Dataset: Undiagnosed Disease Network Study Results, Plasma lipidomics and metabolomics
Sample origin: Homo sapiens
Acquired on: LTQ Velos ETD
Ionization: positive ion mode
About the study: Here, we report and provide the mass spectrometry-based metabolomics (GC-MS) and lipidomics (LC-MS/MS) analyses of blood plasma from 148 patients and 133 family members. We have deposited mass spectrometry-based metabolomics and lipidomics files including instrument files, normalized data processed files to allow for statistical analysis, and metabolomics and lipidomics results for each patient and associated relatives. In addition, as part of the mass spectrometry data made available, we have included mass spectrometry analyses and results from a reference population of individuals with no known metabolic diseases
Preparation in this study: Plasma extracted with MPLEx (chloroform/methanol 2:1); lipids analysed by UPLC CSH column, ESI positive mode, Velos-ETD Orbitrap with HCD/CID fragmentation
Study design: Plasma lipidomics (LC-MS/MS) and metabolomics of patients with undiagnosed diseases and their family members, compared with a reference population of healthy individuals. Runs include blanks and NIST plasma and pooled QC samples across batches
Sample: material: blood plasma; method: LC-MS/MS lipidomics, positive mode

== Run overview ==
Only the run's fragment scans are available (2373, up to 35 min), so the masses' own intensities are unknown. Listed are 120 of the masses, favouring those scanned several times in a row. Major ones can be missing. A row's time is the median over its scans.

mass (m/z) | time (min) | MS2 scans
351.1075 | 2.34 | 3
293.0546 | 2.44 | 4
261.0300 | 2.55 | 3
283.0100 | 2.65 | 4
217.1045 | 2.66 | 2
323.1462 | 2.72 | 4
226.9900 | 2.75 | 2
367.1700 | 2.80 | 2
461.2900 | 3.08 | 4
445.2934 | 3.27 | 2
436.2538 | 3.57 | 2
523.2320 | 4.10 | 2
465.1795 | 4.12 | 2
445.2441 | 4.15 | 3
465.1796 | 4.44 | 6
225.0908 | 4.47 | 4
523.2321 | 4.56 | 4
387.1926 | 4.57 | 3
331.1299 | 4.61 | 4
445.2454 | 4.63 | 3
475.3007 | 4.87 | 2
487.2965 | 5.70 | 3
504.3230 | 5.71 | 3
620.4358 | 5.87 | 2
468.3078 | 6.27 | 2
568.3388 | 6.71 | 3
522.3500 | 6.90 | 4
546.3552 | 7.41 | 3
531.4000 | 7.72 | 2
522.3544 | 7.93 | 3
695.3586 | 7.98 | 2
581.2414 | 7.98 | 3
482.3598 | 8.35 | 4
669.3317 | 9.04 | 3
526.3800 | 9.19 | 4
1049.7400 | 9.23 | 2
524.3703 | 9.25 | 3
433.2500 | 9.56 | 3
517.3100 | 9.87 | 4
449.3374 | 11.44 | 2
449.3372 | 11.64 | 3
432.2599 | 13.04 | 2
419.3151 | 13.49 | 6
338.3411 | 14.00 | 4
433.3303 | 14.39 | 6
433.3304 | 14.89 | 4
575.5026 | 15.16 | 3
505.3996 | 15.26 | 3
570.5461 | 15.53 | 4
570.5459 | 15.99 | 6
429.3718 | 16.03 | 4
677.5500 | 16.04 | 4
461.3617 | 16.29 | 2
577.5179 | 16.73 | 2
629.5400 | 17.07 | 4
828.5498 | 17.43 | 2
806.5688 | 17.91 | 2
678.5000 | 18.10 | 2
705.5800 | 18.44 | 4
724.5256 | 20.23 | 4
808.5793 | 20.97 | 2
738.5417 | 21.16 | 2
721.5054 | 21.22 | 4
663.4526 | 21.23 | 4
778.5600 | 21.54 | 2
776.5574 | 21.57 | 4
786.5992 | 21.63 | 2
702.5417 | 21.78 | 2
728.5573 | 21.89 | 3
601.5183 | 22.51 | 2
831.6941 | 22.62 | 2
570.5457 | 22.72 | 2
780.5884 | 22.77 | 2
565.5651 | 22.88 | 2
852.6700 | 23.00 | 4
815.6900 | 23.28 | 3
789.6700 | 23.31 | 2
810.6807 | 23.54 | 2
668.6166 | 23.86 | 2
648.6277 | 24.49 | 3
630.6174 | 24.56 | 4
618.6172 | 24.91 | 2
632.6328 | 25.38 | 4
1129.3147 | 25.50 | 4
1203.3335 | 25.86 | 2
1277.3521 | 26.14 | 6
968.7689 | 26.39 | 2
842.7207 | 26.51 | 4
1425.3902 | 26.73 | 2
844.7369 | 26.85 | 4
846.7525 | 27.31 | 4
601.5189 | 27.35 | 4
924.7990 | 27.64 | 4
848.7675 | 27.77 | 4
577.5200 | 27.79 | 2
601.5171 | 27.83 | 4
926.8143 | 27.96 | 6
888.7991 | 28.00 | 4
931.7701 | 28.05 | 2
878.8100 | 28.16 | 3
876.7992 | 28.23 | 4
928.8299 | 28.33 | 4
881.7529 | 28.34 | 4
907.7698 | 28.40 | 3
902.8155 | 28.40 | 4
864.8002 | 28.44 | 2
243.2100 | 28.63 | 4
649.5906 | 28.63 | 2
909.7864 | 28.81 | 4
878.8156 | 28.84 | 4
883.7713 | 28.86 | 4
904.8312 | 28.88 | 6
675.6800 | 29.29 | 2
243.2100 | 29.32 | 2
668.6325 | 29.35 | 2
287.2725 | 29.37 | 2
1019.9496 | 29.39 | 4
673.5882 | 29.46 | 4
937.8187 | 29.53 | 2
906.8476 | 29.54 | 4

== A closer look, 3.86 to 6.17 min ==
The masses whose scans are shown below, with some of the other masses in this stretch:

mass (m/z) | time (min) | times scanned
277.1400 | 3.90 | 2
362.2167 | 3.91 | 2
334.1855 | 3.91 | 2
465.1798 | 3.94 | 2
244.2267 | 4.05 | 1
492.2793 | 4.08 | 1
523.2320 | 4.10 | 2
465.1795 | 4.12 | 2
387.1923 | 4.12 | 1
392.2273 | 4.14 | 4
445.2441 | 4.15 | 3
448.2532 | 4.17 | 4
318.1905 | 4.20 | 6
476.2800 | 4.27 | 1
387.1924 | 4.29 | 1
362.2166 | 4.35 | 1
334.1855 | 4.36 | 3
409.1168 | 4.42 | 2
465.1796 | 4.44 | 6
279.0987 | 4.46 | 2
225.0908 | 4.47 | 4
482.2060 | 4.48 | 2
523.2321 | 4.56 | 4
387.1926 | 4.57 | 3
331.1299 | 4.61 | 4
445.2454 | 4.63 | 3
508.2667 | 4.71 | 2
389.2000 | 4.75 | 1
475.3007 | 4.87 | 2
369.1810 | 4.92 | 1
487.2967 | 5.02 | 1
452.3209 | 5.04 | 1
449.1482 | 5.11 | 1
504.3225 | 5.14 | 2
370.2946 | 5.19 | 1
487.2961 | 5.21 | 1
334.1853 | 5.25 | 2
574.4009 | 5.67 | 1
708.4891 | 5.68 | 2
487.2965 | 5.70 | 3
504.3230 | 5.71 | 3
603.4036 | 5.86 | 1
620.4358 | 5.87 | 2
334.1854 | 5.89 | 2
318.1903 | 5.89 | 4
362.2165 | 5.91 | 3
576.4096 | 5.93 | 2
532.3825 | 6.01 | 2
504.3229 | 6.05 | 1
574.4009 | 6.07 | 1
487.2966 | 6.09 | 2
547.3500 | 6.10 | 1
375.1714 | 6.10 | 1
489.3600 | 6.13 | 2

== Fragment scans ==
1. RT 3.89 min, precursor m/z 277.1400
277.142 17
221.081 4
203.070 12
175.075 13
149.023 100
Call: Best ion formula, uncertain: C16H21O4+.
Assigned peaks:
  149.023: C8H5O3+ (C8H16O lost)
  175.075: C11H11O2+ (C5H10O2 lost)
  203.070: C12H11O3+ (C4H10O lost)
  221.081: C12H13O4+ (C4H8 lost)
  277.142: C16H21O4+ (precursor)

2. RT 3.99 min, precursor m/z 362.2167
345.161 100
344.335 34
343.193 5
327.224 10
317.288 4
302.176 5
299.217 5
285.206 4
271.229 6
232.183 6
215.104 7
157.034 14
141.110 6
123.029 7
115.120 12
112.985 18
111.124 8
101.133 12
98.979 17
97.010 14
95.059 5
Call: Composition C17H32NO7+; not identified further. This scan alone may not settle the call. Much of the strong signal is not assigned to this ion.

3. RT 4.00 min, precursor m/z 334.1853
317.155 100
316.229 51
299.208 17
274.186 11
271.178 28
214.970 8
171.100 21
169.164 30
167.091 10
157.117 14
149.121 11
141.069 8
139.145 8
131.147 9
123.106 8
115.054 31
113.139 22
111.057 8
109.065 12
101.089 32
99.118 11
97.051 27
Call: Composition C15H28NO7+; not identified further. This scan alone may not settle the call.

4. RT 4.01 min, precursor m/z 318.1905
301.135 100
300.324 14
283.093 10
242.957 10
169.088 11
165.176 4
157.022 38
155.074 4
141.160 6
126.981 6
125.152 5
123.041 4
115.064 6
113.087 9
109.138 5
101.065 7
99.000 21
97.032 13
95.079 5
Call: Composition C15H28NO6+; not identified further. This scan alone may not settle the call. Much of the strong signal is not assigned to this ion.

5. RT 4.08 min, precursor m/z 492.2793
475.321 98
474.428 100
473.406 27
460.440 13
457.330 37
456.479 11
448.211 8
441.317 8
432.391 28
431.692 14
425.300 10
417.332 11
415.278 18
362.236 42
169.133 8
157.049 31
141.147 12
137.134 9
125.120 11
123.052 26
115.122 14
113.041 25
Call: Composition C23H42NO10+; not identified further. This scan alone may not settle the call.

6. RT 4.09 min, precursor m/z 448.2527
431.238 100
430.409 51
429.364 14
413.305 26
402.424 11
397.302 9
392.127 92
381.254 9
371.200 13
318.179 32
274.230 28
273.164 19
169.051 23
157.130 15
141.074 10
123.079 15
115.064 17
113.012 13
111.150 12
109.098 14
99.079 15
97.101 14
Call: Fragments with one fitting formula: 169.051 C9H5N4+, 97.101 C7H13+. No confident formula. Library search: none.

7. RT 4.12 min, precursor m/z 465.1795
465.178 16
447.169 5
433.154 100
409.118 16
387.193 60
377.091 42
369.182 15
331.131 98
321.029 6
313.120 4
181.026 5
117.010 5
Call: Neutral losses: CH4O to 433.154, C4H8 to 409.118. Candidate ion formulas, none certain: C20H35O8P2+ 0.79. The first would be C20H34O8P2 as [M+H]+. Under C20H35O8P2+: fragments: 447.169 C20H33O7P2+, 433.154 C19H31O7P2+, 409.118 C16H27O8P2+, 377.091 C15H23O7P2+, 369.182 C19H30O5P+, 321.029 C11H15O7P2+, 313.120 C15H22O5P+, 181.026 C5H10O5P+. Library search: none.

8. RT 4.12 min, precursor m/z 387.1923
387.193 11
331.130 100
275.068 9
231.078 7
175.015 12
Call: Neutral losses: C4H8 to 331.130. Candidate ion formulas, none certain: C19H32O6P+ 0.60; C24H28NaO3+ 0.10. Under C19H32O6P+: assigned ions: 331.130 C15H24O6P+, 275.068 C11H16O6P+, 231.078 C10H16O4P+, 175.015 C6H8O4P+. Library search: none.

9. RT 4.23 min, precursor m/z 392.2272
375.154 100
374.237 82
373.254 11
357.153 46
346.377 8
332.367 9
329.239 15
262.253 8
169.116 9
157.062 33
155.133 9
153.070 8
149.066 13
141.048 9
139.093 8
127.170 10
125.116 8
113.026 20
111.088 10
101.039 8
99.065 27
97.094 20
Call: Best ion formula, uncertain: C18H34NO8+. This scan alone may not settle the call.

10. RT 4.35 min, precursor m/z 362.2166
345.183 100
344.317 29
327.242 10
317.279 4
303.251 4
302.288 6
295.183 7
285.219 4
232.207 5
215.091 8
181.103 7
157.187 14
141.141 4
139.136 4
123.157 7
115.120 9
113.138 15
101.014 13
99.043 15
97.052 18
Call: Composition C17H32NO7+; not identified further. This scan alone may not settle the call. Much of the strong signal is not assigned to this ion.

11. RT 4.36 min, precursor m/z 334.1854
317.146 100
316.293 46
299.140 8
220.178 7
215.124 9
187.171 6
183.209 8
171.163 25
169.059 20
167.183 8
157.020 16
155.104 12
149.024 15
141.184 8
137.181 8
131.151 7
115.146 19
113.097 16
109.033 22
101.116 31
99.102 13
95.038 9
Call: Composition C15H28NO7+; not identified further. This scan alone may not settle the call.

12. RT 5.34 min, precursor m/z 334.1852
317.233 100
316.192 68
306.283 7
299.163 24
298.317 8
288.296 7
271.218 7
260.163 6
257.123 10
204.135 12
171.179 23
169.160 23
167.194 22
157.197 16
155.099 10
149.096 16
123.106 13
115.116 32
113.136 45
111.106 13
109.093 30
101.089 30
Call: Best ion formula, uncertain: C15H28NO7+. This scan alone may not settle the call. Much of the strong signal is not assigned to this ion.

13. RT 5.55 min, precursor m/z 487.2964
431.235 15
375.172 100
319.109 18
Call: [M+H]+ of C29H43O4P; best candidate, uncertain: CC(C)(C)c1cc2c(c(C(C)(C)C)c1)OP(=O)(O)Oc1c(cc(C(C)(C)C)cc1C(C)(C)C)C2. Likely class: Organic phosphoric acids and derivatives.
Assigned peaks:
  319.109: C17H20O4P+ (C12H24 lost)
  375.172: C21H28O4P+ (C8H16 lost)
  431.235: C25H36O4P+ (C4H8 lost)
Possible structures for C29H43O4P [M+H]+ (probability):
  54% CC(C)(C)c1cc2c(c(C(C)(C)C)c1)OP(=O)(O)Oc1c(cc(C(C)(C)C)cc1C(C)(C)C)C2
  4% CC(C)(C)c1ccc2c(C(C)(C)C)c1Cc1c(C(C)(C)C)ccc(c1C(C)(C)C)OP(=O)(O)O2
  4% COP1(=O)Oc2c(cc(C(C)(C)C)cc2C(C)(C)C)-c2cc(C(C)(C)C)cc(C(C)(C)C)c2O1
  4% CC(C)(C)c1cc2c(c(C(C)(C)C)c1)Cc1c(cc(C(C)(C)C)cc1C(C)(C)C)OP(=O)(O)O2
  34% none of these

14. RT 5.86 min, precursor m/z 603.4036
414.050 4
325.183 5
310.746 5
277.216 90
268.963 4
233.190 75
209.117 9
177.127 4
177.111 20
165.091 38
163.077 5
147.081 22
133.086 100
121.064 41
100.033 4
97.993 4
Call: Candidate ion formulas, none certain: C39H55O5+ 0.75. The first would be C39H54O5 as [M+H]+. Under C39H55O5+: peaks explained: 277.216 C18H29O2+, 233.190 C16H25O+, 209.117 C12H17O3+, 177.127 C12H17O+, 165.091 C10H13O2+, 147.081 C10H11O+, 121.064 C8H9O+. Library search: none.

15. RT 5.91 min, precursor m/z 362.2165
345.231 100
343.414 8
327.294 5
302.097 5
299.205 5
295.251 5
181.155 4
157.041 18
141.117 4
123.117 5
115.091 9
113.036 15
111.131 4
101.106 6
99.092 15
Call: Composition C17H32NO7+; not identified further. This scan alone may not settle the call. Much of the strong signal is not assigned to this ion.

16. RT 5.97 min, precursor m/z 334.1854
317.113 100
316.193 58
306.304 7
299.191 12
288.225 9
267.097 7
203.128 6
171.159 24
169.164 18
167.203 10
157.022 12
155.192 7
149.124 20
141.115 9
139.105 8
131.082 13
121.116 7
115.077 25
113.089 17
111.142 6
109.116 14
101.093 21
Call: Composition C15H28NO7+; not identified further. This scan alone may not settle the call. Much of the strong signal is not assigned to this ion.

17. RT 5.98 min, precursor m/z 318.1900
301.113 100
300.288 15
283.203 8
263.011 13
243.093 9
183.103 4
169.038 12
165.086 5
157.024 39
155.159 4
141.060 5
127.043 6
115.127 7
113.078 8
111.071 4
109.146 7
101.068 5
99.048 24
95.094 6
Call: Composition C15H28NO6+; not identified further. This scan alone may not settle the call. Much of the strong signal is not assigned to this ion.

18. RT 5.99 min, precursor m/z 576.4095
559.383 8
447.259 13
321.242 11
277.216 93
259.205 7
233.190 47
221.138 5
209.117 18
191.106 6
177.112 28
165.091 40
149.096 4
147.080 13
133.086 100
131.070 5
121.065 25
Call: [M+NH4]+ of C30H54O9; best candidate, uncertain: Anapoe-X-114, CC(C)(C)CC(C)(C)c1ccc(OCCOCCOCCOCCOCCOCCOCCOCCO)cc1. Likely class: Benzene and substituted derivatives.
Assigned peaks:
  121.065: C8H9O+
  131.070: C6H11O3+
  133.086: C6H13O3+
  147.080: C10H11O+
  149.096: C10H13O+
  165.091: C10H13O2+
  177.112: C8H17O4+
  191.106: C12H15O2+
  209.117: C12H17O3+
  221.138: C10H21O5+
  233.190: C16H25O+
  259.205: C18H27O+
  277.216: C18H29O2+
  447.259: C22H39O9+ (C8H19N lost)
  559.383: C30H55O9+ (NH3 lost)
Possible structures for C30H54O9 [M+NH4]+ (probability):
  61% Anapoe-X-114, CC(C)(C)CC(C)(C)c1ccc(OCCOCCOCCOCCOCCOCCOCCOCCO)cc1
  39% none of these

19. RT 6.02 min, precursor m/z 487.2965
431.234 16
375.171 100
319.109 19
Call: [M+H]+ of C29H43O4P; best candidate, uncertain: CC(C)(C)c1cc2c(c(C(C)(C)C)c1)OP(=O)(O)Oc1c(cc(C(C)(C)C)cc1C(C)(C)C)C2.
Assigned peaks:
  319.109: C17H20O4P+ (C12H24 lost)
  375.171: C21H28O4P+ (C8H16 lost)
  431.234: C25H36O4P+ (C4H8 lost)
Possible structures for C29H43O4P [M+H]+ (probability):
  54% CC(C)(C)c1cc2c(c(C(C)(C)C)c1)OP(=O)(O)Oc1c(cc(C(C)(C)C)cc1C(C)(C)C)C2
  4% CC(C)(C)c1ccc2c(C(C)(C)C)c1Cc1c(C(C)(C)C)ccc(c1C(C)(C)C)OP(=O)(O)O2
  4% COP1(=O)Oc2c(cc(C(C)(C)C)cc2C(C)(C)C)-c2cc(C(C)(C)C)cc(C(C)(C)C)c2O1
  4% CC(C)(C)c1cc2c(c(C(C)(C)C)c1)Cc1c(cc(C(C)(C)C)cc1C(C)(C)C)OP(=O)(O)O2
  34% none of these

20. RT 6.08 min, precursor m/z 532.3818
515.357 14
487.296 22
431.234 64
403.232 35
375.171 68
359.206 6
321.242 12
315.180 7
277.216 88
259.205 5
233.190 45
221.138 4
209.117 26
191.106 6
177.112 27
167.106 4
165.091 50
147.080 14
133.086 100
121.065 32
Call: [M+NH4]+ of C28H50O8, probably CC(C)(C)CC(C)(C)c1ccc(OCCOCCOCCOCCOCCOCCOCCO)cc1. Likely class: Benzene and substituted derivatives.
Assigned peaks:
  121.065: C8H9O+
  147.080: C10H11O+
  165.091: C10H13O2+
  167.106: C10H15O2+
  191.106: C12H15O2+
  209.117: C12H17O3+
  233.190: C16H25O+ from *CCOc1ccc(C(C)(C)CC(C)(C)C)cc1
  259.205: C18H27O+
  277.216: C18H29O2+ from *CCOCCOc1ccc(C(C)(C)CC(C)(C)C)cc1
  315.180: C16H27O6+
  359.206: C18H31O7+ (C10H23NO lost)
  403.232: C20H35O8+ from *c1ccc(OCCOCCOCCOCCOCCOCCOCCO)cc1
  515.357: C28H51O8+ (NH3 lost)
Possible structures for C28H50O8 [M+NH4]+ (probability):
  73% CC(C)(C)CC(C)(C)c1ccc(OCCOCCOCCOCCOCCOCCOCCO)cc1
  27% none of these

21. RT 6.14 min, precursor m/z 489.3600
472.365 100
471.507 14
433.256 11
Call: Best ion formula, uncertain: C26H50NO7+. The selected precursor is its M+1 isotope peak.

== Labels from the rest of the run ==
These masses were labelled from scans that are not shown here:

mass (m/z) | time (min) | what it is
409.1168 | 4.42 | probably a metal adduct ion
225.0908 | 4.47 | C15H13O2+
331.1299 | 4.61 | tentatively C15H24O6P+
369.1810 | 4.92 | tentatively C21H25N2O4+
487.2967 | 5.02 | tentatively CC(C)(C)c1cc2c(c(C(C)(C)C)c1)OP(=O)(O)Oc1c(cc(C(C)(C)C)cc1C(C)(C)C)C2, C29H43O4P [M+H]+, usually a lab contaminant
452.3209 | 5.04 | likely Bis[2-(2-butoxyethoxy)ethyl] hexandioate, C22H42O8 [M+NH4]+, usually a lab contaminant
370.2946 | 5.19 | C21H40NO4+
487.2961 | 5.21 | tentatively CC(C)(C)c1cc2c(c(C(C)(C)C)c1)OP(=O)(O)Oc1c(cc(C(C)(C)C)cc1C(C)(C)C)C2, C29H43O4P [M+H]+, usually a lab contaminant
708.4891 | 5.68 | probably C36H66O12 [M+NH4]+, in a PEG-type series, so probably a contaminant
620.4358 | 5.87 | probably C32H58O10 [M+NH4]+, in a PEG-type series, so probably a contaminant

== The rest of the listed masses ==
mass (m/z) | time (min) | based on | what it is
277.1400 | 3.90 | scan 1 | tentatively C16H21O4+
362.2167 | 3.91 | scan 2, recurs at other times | probably C17H32NO7+ (the spectrum may be mixed) (perhaps background, or a peak's tail)
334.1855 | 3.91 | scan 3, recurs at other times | probably C15H28NO7+ (perhaps background, or a peak's tail)
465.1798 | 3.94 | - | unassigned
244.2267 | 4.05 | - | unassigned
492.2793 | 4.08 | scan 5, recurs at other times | probably C23H42NO10+ (perhaps background, or a peak's tail)
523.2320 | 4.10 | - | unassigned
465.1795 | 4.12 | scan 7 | unassigned
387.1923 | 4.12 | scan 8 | unassigned
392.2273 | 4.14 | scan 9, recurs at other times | tentatively C18H34NO8+ (perhaps background, or a peak's tail)
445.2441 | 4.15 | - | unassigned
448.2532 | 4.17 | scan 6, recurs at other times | unassigned (perhaps background, or a peak's tail)
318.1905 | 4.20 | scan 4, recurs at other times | probably C15H28NO6+ (the spectrum may be mixed) (perhaps background, or a peak's tail)
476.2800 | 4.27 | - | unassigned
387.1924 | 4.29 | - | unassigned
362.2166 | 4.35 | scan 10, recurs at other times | probably C17H32NO7+ (the spectrum may be mixed) (perhaps background, or a peak's tail)
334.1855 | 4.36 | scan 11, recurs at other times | probably C15H28NO7+ (perhaps background, or a peak's tail)
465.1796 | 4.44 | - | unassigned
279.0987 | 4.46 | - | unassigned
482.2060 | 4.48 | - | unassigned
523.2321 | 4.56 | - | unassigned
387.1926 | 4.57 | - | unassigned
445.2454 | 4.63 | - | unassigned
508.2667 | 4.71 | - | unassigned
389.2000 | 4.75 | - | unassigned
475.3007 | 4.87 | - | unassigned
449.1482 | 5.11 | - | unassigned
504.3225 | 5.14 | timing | probably [M+NH4]+ of the molecule that gives 487.2961 (C29H43O4P), usually a lab contaminant
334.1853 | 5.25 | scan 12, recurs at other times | tentatively C15H28NO7+ (the spectrum may be mixed) (perhaps background, or a peak's tail)
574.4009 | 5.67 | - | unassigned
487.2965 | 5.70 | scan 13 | tentatively CC(C)(C)c1cc2c(c(C(C)(C)C)c1)OP(=O)(O)Oc1c(cc(C(C)(C)C)cc1C(C)(C)C)C2, C29H43O4P [M+H]+, usually a lab contaminant
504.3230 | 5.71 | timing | probably [M+NH4]+ of the molecule that gives 487.2965 (C29H43O4P), usually a lab contaminant
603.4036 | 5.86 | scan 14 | unassigned
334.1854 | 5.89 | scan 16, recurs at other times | probably C15H28NO7+ (the spectrum may be mixed) (perhaps background, or a peak's tail)
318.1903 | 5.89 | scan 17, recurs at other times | probably C15H28NO6+ (the spectrum may be mixed) (perhaps background, or a peak's tail)
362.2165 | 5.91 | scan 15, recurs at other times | probably C17H32NO7+ (the spectrum may be mixed) (perhaps background, or a peak's tail)
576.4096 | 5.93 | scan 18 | tentatively Anapoe-X-114, C30H54O9 [M+NH4]+, usually a lab contaminant
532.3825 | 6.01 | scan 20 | likely CC(C)(C)CC(C)(C)c1ccc(OCCOCCOCCOCCOCCOCCOCCO)cc1, C28H50O8 [M+NH4]+, usually a lab contaminant
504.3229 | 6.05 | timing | probably [M+NH4]+ of the molecule that gives 487.2966 (C29H43O4P), usually a lab contaminant
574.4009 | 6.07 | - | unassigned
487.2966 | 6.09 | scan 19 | tentatively CC(C)(C)c1cc2c(c(C(C)(C)C)c1)OP(=O)(O)Oc1c(cc(C(C)(C)C)cc1C(C)(C)C)C2, C29H43O4P [M+H]+, usually a lab contaminant
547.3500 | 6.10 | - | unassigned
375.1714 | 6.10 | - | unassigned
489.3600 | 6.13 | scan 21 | perhaps an isotope peak of C26H50NO7+

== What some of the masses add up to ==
- At 5.21 min, 2 masses probably come from one molecule, tentatively CC(C)(C)c1cc2c(c(C(C)(C)C)c1)OP(=O)(O)Oc1c(cc(C(C)(C)C)cc1C(C)(C)C)C2 (C29H43O4P), usually a lab contaminant: 487.2961 [M+H]+ and 504.3225 [M+NH4]+.
- At 5.70 min, 2 masses probably come from one molecule, tentatively CC(C)(C)c1cc2c(c(C(C)(C)C)c1)OP(=O)(O)Oc1c(cc(C(C)(C)C)cc1C(C)(C)C)C2 (C29H43O4P), usually a lab contaminant: 487.2965 [M+H]+ and 504.3230 [M+NH4]+.
- At 6.09 min, 2 masses probably come from one molecule, tentatively CC(C)(C)c1cc2c(c(C(C)(C)C)c1)OP(=O)(O)Oc1c(cc(C(C)(C)C)cc1C(C)(C)C)C2 (C29H43O4P), usually a lab contaminant: 487.2966 [M+H]+ and 504.3229 [M+NH4]+.